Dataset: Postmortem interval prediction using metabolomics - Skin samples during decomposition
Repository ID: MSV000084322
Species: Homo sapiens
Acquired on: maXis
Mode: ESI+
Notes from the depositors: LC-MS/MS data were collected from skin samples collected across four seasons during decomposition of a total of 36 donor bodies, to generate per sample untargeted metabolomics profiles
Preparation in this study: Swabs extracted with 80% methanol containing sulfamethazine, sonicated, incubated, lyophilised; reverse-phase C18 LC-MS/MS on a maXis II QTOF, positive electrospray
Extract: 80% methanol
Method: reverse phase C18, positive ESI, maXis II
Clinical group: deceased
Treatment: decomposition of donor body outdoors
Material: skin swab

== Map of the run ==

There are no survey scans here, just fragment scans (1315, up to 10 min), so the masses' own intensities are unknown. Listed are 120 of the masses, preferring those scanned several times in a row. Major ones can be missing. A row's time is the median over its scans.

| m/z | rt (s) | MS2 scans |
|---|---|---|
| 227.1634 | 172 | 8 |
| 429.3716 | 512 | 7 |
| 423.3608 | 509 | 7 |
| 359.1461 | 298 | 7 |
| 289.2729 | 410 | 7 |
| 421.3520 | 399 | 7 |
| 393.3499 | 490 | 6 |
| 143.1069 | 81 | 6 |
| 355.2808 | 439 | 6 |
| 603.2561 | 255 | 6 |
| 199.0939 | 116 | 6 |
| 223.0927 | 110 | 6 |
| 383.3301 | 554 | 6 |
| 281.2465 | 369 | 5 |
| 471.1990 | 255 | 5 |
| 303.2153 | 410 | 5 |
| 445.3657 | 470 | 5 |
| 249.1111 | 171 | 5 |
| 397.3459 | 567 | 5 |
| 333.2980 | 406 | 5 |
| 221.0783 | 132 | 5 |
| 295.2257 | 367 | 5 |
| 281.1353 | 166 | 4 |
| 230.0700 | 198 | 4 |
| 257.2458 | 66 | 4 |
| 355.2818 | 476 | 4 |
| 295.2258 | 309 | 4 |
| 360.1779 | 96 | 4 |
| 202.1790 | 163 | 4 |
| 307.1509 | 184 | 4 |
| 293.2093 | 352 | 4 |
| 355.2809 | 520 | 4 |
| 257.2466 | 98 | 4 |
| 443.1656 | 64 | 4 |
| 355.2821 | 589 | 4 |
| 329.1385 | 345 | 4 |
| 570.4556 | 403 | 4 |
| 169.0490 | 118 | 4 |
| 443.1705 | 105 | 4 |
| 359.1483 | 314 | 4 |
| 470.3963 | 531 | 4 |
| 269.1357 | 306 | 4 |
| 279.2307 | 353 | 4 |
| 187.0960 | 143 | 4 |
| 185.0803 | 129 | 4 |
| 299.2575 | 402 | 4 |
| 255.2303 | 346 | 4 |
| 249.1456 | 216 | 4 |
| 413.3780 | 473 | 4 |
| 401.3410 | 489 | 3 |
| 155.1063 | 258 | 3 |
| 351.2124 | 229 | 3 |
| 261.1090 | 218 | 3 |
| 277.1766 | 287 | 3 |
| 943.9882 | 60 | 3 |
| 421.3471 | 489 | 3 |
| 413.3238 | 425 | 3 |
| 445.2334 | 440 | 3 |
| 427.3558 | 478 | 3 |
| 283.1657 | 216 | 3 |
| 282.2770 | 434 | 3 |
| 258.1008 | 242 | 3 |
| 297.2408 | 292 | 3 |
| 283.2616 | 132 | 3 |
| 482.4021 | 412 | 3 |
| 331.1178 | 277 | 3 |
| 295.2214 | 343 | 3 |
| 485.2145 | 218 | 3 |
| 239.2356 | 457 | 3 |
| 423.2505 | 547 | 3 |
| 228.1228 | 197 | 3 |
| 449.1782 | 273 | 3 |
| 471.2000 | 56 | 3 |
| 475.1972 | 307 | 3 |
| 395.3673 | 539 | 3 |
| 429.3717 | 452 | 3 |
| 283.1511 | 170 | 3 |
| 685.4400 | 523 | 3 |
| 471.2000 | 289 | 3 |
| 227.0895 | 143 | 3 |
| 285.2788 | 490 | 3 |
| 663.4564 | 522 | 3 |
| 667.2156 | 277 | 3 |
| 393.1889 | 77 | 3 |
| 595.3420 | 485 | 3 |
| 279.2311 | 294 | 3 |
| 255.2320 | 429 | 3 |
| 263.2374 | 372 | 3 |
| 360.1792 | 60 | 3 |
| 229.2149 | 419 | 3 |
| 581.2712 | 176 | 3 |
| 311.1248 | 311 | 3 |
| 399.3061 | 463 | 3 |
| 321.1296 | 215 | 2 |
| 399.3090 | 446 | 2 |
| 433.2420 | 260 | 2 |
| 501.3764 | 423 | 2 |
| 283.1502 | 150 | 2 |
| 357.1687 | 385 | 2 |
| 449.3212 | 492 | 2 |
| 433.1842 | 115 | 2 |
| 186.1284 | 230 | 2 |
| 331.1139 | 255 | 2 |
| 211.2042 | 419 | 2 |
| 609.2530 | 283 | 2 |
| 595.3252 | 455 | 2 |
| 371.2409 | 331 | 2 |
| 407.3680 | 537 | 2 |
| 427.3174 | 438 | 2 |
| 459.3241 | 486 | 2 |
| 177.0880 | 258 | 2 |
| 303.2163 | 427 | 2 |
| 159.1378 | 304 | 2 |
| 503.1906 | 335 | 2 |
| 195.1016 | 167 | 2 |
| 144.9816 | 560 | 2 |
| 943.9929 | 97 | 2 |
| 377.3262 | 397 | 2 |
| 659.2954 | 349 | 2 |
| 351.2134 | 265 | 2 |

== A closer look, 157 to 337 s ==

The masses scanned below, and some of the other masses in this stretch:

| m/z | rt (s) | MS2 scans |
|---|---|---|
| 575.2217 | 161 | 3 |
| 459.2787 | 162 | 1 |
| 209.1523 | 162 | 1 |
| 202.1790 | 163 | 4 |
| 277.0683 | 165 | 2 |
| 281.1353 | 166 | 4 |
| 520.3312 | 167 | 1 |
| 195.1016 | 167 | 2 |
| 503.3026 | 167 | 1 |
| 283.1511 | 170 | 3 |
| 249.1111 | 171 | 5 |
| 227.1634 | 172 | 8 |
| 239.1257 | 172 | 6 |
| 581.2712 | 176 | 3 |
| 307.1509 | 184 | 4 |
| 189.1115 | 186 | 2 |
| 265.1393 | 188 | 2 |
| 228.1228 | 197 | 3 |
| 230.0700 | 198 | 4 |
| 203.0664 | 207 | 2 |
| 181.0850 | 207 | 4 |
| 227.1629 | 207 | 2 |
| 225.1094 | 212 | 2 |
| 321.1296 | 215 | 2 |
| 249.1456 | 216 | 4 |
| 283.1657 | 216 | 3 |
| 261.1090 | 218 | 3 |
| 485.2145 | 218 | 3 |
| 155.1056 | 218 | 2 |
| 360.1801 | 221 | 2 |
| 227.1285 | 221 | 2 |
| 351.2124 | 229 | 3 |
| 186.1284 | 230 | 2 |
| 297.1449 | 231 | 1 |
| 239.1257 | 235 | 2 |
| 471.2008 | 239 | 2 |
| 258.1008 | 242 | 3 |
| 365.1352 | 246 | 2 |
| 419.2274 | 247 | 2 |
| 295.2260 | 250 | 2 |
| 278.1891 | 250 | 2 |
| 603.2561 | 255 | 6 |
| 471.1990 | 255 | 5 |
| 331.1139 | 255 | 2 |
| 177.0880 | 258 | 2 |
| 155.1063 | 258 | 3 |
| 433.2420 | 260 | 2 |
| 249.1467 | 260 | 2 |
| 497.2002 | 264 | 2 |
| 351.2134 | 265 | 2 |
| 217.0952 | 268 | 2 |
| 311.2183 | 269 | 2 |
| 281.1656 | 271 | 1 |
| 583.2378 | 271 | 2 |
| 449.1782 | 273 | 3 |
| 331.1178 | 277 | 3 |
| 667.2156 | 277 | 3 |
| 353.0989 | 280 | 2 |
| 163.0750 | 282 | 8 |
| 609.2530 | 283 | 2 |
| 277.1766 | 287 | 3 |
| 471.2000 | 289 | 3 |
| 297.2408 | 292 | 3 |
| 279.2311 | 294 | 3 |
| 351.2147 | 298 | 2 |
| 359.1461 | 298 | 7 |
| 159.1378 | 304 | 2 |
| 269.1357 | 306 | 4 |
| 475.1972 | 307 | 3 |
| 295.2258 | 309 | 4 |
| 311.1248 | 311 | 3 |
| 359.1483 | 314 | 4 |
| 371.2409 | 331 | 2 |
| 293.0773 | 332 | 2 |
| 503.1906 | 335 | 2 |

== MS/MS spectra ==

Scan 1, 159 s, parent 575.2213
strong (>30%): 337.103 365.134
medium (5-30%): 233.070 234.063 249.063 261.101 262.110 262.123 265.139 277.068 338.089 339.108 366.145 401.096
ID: Likely formula C31H36O9 ([M+Na]+, ion C31H36NaO9+). This scan alone may not settle the call.
Fragment ions:
m/z 401.096 C22H18NaO6+
m/z 365.134 C20H22NaO5+
m/z 337.103 C18H18NaO5+
m/z 265.139 C13H22NaO4+
m/z 249.063 C9H13O8+

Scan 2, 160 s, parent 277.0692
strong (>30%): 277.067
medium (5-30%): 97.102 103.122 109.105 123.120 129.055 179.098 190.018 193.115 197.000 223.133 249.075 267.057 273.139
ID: Neutral losses: CO to 249.075.

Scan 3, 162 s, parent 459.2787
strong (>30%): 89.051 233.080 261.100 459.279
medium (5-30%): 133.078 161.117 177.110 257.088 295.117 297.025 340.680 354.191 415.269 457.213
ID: The ion is C20H43O11+. This scan alone may not settle the call. Some main peaks are unassigned, so the spectrum may be mixed.

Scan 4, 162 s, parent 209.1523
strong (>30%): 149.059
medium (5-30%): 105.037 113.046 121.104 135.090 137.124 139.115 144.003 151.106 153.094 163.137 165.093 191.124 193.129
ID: Best ion formula, uncertain: C13H21O2+. This scan alone may not settle the call. Some main peaks are unassigned, so the spectrum may be mixed.

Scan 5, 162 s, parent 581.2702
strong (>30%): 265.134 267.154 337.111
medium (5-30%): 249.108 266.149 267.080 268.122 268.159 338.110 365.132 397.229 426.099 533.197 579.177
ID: Best ion formula, uncertain: C31H42NaO9+. This scan alone may not settle the call.
Fragment ions:
m/z 365.132 C20H22NaO5+
m/z 267.154 C13H24NaO4+
m/z 249.108 C12H18NaO4+

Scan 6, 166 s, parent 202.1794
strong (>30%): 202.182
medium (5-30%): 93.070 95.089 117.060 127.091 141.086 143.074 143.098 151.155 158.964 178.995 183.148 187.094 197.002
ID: Best ion formula, uncertain: C11H24NO2+.

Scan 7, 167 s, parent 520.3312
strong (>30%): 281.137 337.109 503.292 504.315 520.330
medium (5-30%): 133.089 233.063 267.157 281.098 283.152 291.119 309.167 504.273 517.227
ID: Best ion formula, uncertain: C22H50NO12+. This scan alone may not settle the call.

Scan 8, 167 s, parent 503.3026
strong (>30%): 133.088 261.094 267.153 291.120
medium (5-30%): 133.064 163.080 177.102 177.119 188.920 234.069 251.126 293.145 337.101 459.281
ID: The ion is C22H47O12+. This scan alone may not settle the call. Some main peaks are unassigned, so the spectrum may be mixed.

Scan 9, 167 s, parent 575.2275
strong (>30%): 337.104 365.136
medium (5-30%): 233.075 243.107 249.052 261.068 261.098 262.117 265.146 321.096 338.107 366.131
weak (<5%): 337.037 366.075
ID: Best ion formula, uncertain: C31H36NaO9+. This scan alone may not settle the call.
Fragment ions:
m/z 265.146 C15H21O4+
m/z 261.098 C11H17O7+
m/z 243.107 C8H19O8+

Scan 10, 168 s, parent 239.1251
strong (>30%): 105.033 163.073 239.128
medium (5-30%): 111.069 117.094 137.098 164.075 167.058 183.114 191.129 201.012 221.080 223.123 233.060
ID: The ion is C13H19O4+. This scan alone may not settle the call. Some main peaks are unassigned, so the spectrum may be mixed.

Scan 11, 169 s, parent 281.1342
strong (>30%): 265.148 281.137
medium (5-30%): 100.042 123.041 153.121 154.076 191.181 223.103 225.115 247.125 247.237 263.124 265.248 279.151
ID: Neutral losses: H2O to 263.124.

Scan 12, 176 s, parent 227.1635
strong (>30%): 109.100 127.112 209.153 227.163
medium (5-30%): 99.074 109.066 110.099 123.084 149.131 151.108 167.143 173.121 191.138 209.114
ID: The ion is C13H23O3+.
Fragment ions:
m/z 227.163 C13H23O3+ precursor
m/z 209.153 C13H21O2+ (H2O lost)
m/z 167.143 C11H19O+ (C2H4O2 lost)
m/z 149.131 C11H17+ (C2H6O3 lost)
m/z 127.112 C8H15O+
m/z 109.100 C8H13+
m/z 109.066 C7H9O+

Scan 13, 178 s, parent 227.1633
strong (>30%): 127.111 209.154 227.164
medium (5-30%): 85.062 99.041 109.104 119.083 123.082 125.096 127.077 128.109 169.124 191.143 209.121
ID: Likely formula C13H22O3 ([M+H]+, ion C13H23O3+).
Fragment ions:
m/z 227.164 C13H23O3+ precursor
m/z 209.154 C13H21O2+ (H2O lost)
m/z 191.143 C13H19O+ (2 H2O lost)
m/z 169.124 C10H17O2+ (C3H6O lost)
m/z 127.111 C8H15O+
m/z 127.077 C7H11O2+
m/z 125.096 C8H13O+
m/z 123.082 C8H11O+

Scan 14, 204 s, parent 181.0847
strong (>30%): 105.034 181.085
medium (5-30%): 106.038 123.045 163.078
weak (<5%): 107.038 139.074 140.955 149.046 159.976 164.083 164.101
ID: Likely formula C10H12O3 ([M+H]+, ion C10H13O3+).
Possible structures for C10H12O3 [M+H]+ (probability):
2-hydroxypropyl benzoate, CC(O)COC(=O)c1ccccc1 11%
3-hydroxypropyl benzoate, O=C(OCCCO)c1ccccc1 7%
something else 82%
Fragment ions:
m/z 181.085 C10H13O3+ precursor
m/z 123.045 C7H7O2+ (C3H6O lost)
m/z 105.034 C7H5O+ (C3H8O2 lost)

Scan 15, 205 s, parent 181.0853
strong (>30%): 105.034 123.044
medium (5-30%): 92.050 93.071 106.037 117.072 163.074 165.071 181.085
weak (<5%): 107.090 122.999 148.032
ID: Likely formula C10H12O3 ([M+H]+, ion C10H13O3+).
Possible structures for C10H12O3 [M+H]+ (probability):
2-hydroxypropyl benzoate, CC(O)COC(=O)c1ccccc1 28%
1-hydroxypropan-2-yl benzoate, CC(CO)OC(=O)c1ccccc1 16%
3-hydroxypropyl benzoate, O=C(OCCCO)c1ccccc1 5%
something else 51%
Fragment ions:
m/z 181.085 C10H13O3+ precursor
m/z 163.074 C10H11O2+ (H2O lost)
m/z 123.044 C7H7O2+ (C3H6O lost)
m/z 105.034 C7H5O+ (C3H8O2 lost)
m/z 93.071 C7H9+ (C3H4O3 lost)

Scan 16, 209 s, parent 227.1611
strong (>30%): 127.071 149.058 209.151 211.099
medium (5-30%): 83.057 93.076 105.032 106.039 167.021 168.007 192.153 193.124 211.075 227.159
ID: Best ion formula, uncertain: C13H23O3+. This scan alone may not settle the call. Some main peaks are unassigned, so the spectrum may be mixed.

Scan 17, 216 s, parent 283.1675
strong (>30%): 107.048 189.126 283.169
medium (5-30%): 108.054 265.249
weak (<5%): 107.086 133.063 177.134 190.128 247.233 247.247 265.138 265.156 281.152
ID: The ion is C19H23O2+.
Possible structures for C19H24O3 [M+H-H2O]+ (probability):
Centrolobol, Oc1ccc(CCCCC(O)CCc2ccc(O)cc2)cc1 10%
something else 90%
Fragment ions:
m/z 283.169 C19H23O2+ precursor
m/z 189.126 C13H17O+ (C6H6O lost)
m/z 133.063 C9H9O+
m/z 107.048 C7H7O+

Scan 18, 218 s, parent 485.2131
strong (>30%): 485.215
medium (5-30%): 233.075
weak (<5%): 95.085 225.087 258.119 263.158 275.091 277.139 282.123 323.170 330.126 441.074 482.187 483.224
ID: Best ion formula, uncertain: C25H34NaO8+. This ion alone may not settle the call.

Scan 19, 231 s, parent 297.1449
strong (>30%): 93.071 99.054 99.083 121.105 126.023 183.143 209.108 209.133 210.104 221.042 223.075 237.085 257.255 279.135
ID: Neutral losses: H2O to 279.135. By mass alone: 93.071 C7H9+.

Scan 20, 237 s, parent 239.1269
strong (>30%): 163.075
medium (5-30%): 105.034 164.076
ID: Likely formula C13H18O4 ([M+H]+, ion C13H19O4+).
Fragment ions:
m/z 163.075 C10H11O2+ (C3H8O2 lost)
m/z 105.034 C7H5O+

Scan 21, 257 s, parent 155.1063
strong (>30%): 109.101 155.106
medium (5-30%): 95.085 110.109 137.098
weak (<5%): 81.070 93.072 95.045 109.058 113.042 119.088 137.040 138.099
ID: Likely formula C9H14O2 ([M+H]+, ion C9H15O2+).
Possible structures for C9H14O2 [M+H]+ (probability):
2-nonen-4-olide, CCCCCC1C=CC(=O)O1 43%
2-butan-2-yl-2,3-dihydropyran-6-one, CCC(C)C1CC=CC(=O)O1 5%
2-butyl-3-methyl-2H-furan-5-one, CCCCC1OC(=O)C=C1C 3%
something else 49%
Fragment ions:
m/z 155.106 C9H15O2+ precursor
m/z 137.098 C9H13O+ (H2O lost)
m/z 109.101 C8H13+ (CH2O2 lost)
m/z 95.085 C7H11+ (C2H4O2 lost)

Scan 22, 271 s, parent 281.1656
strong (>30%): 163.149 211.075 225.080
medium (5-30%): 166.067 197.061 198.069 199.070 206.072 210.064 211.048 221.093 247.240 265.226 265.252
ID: By mass alone: 163.149 C12H19+.

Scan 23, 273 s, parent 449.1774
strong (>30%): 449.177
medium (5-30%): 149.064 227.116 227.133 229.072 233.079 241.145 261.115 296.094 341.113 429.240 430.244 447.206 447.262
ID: Not annotated.

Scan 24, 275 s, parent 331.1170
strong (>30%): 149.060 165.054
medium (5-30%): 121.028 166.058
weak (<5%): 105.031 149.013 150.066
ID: Likely formula C18H18O6 ([M+H]+, ion C18H19O6+). Likely class: Benzene and substituted derivatives.
Possible structures for C18H18O6 [M+H]+ (probability):
O=C(OCCOCCOC(=O)c1ccc(O)cc1)c1ccccc1 (in silico) 15%
O=C(OCCOCCOC(=O)c1ccccc1O)c1ccccc1 (in silico) 3%
something else 82%
Fragment ions:
m/z 165.054 C9H9O3+
m/z 149.060 C9H9O2+
m/z 121.028 C7H5O2+

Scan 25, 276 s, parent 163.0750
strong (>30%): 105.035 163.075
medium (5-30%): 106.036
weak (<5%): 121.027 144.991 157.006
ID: The ion is C10H11O2+. Possibly formed in the source.
Fragment ions:
m/z 163.075 C10H11O2+ precursor
m/z 121.027 C7H5O2+ (C3H6 lost)
m/z 105.035 C7H5O+ (C3H6O lost)

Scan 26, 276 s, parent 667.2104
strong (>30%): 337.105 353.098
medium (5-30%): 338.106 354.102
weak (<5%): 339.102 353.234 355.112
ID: Formula candidates: C27H39O19+ 0.23.

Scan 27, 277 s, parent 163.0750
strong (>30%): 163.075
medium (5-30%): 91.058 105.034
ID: The ion is C10H11O2+. Possibly formed in the source.
Fragment ions:
m/z 163.075 C10H11O2+ precursor
m/z 105.034 C7H5O+ (C3H6O lost)

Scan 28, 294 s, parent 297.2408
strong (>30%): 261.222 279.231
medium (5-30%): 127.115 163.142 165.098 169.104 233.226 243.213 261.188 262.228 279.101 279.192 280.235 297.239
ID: The ion is C18H33O3+.
Fragment ions:
m/z 279.231 C18H31O2+ (H2O lost)
m/z 261.222 C18H29O+ (2 H2O lost)
m/z 243.213 C18H27+ (3 H2O lost)
m/z 233.226 C17H29+ (CH2O2 + H2O lost)

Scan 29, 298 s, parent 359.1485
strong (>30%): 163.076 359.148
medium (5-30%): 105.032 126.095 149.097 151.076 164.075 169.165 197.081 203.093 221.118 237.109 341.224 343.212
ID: Likely formula C20H22O6 ([M+H]+, ion C20H23O6+).
Fragment ions:
m/z 359.148 C20H23O6+ precursor
m/z 221.118 C13H17O3+
m/z 203.093 C9H15O5+
m/z 197.081 C10H13O4+
m/z 163.076 C10H11O2+
m/z 151.076 C9H11O2+
m/z 149.097 C10H13O+

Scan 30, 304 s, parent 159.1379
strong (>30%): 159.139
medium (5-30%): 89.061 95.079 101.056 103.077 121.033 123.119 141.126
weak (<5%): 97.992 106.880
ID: Likely formula C9H18O2 ([M+H]+, ion C9H19O2+).
Fragment ions:
m/z 159.139 C9H19O2+ precursor
m/z 141.126 C9H17O+ (H2O lost)
m/z 103.077 C5H11O2+ (C4H8 lost)

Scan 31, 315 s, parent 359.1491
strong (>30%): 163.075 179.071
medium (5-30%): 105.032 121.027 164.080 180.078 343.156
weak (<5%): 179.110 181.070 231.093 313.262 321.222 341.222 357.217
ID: Likely formula C20H22O6 ([M+H]+, ion C20H23O6+).
Fragment ions:
m/z 179.071 C10H11O3+
m/z 163.075 C10H11O2+
m/z 121.027 C7H5O2+
m/z 105.032 C7H5O+

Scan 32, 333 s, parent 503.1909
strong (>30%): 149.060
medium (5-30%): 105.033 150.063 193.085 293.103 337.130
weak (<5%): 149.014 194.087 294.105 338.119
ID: Likely formula C26H30O10 ([M+H]+, ion C26H31O10+).
Possible structures for C26H30O10 [M+H]+ (probability):
O=C(CCC(=O)OCCOCCOC(=O)c1ccccc1)OCCOCCOC(=O)c1ccccc1 (in silico) 22%
something else 78%
Fragment ions:
m/z 337.130 C17H21O7+
m/z 293.103 C15H17O6+
m/z 193.085 C11H13O3+
m/z 149.060 C9H9O2+
m/z 105.033 C7H5O+

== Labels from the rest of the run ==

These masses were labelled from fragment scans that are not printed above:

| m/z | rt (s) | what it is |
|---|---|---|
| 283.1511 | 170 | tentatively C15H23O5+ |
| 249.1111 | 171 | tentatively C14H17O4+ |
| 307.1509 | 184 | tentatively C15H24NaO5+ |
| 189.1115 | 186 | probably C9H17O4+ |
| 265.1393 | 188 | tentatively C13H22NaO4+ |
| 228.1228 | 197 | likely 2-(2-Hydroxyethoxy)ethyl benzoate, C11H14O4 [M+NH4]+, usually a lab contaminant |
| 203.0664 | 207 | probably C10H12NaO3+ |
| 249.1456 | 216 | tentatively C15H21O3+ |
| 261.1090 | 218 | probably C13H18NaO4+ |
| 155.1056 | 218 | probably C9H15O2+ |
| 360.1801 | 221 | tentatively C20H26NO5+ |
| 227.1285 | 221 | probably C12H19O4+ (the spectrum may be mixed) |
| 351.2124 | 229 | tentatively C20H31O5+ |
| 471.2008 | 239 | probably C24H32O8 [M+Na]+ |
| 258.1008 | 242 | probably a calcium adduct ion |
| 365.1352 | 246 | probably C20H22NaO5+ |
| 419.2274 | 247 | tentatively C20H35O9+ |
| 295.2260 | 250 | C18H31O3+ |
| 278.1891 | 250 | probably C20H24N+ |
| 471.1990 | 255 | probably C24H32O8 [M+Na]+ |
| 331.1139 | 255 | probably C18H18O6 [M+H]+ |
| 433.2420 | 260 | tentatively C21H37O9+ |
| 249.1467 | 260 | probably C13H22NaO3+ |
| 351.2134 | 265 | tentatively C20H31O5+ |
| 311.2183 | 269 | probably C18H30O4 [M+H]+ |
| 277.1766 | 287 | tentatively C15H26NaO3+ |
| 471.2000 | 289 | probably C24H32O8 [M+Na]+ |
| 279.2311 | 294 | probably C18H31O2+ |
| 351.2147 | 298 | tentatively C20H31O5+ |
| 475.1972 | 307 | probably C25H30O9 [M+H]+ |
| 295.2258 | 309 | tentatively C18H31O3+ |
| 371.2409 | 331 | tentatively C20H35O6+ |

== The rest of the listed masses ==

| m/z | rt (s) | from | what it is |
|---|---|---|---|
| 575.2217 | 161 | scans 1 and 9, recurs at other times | probably C31H36O9 [M+Na]+ (perhaps background, or a peak's tail) |
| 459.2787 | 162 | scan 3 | probably C20H43O11+ (the spectrum may be mixed) |
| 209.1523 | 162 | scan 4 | tentatively C13H21O2+ (the spectrum may be mixed) |
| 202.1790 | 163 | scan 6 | tentatively C11H24NO2+ |
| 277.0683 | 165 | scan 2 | unassigned |
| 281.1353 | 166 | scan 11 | unassigned |
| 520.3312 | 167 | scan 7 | tentatively C22H50NO12+ |
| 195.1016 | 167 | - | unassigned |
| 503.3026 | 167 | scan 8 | probably C22H47O12+ (the spectrum may be mixed) |
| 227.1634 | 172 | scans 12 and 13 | probably C13H22O3 [M+H]+ |
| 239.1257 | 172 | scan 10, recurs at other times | probably C13H19O4+ (the spectrum may be mixed) (perhaps background, or a peak's tail) |
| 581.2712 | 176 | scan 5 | tentatively C31H42NaO9+ |
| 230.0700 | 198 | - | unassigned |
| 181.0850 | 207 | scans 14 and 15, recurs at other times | probably C10H12O3 [M+H]+ (perhaps background, or a peak's tail) |
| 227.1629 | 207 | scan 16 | tentatively C13H23O3+ (the spectrum may be mixed) |
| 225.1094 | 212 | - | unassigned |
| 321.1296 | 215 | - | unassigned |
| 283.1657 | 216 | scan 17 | C19H23O2+ |
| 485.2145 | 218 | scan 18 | tentatively C25H34NaO8+ |
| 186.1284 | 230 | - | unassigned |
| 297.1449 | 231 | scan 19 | unassigned |
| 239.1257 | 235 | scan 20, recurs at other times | probably C13H18O4 [M+H]+ (perhaps background, or a peak's tail) |
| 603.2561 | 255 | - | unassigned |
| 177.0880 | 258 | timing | probably [M+Na]+ of the molecule that gives 155.1063 (C9H14O2) |
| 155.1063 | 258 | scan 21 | probably C9H14O2 [M+H]+ |
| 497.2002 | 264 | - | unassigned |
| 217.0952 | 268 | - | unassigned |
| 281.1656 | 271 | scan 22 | unassigned |
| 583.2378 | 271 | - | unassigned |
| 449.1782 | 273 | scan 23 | unassigned |
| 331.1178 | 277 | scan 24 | probably C18H18O6 [M+H]+ |
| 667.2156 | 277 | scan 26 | unassigned |
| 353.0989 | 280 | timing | probably [M+Na]+ of the molecule that gives 331.1178 (C18H18O6) |
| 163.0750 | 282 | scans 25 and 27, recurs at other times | C10H11O2+ (perhaps background, or a peak's tail) |
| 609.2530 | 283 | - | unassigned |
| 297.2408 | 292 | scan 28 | C18H33O3+ |
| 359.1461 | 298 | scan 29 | probably C20H22O6 [M+H]+ |
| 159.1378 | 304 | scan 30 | probably C9H18O2 [M+H]+ |
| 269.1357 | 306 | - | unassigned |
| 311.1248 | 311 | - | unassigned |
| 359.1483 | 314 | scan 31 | probably C20H22O6 [M+H]+ |
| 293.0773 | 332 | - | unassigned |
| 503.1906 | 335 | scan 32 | probably C26H30O10 [M+H]+ |

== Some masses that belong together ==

- At 258 s, 2 masses probably come from one molecule, C9H14O2: 155.1063 [M+H]+ and 177.0880 [M+Na]+.
- At 277 s, 2 masses probably come from one molecule, C18H18O6: 331.1178 [M+H]+ and 353.0989 [M+Na]+.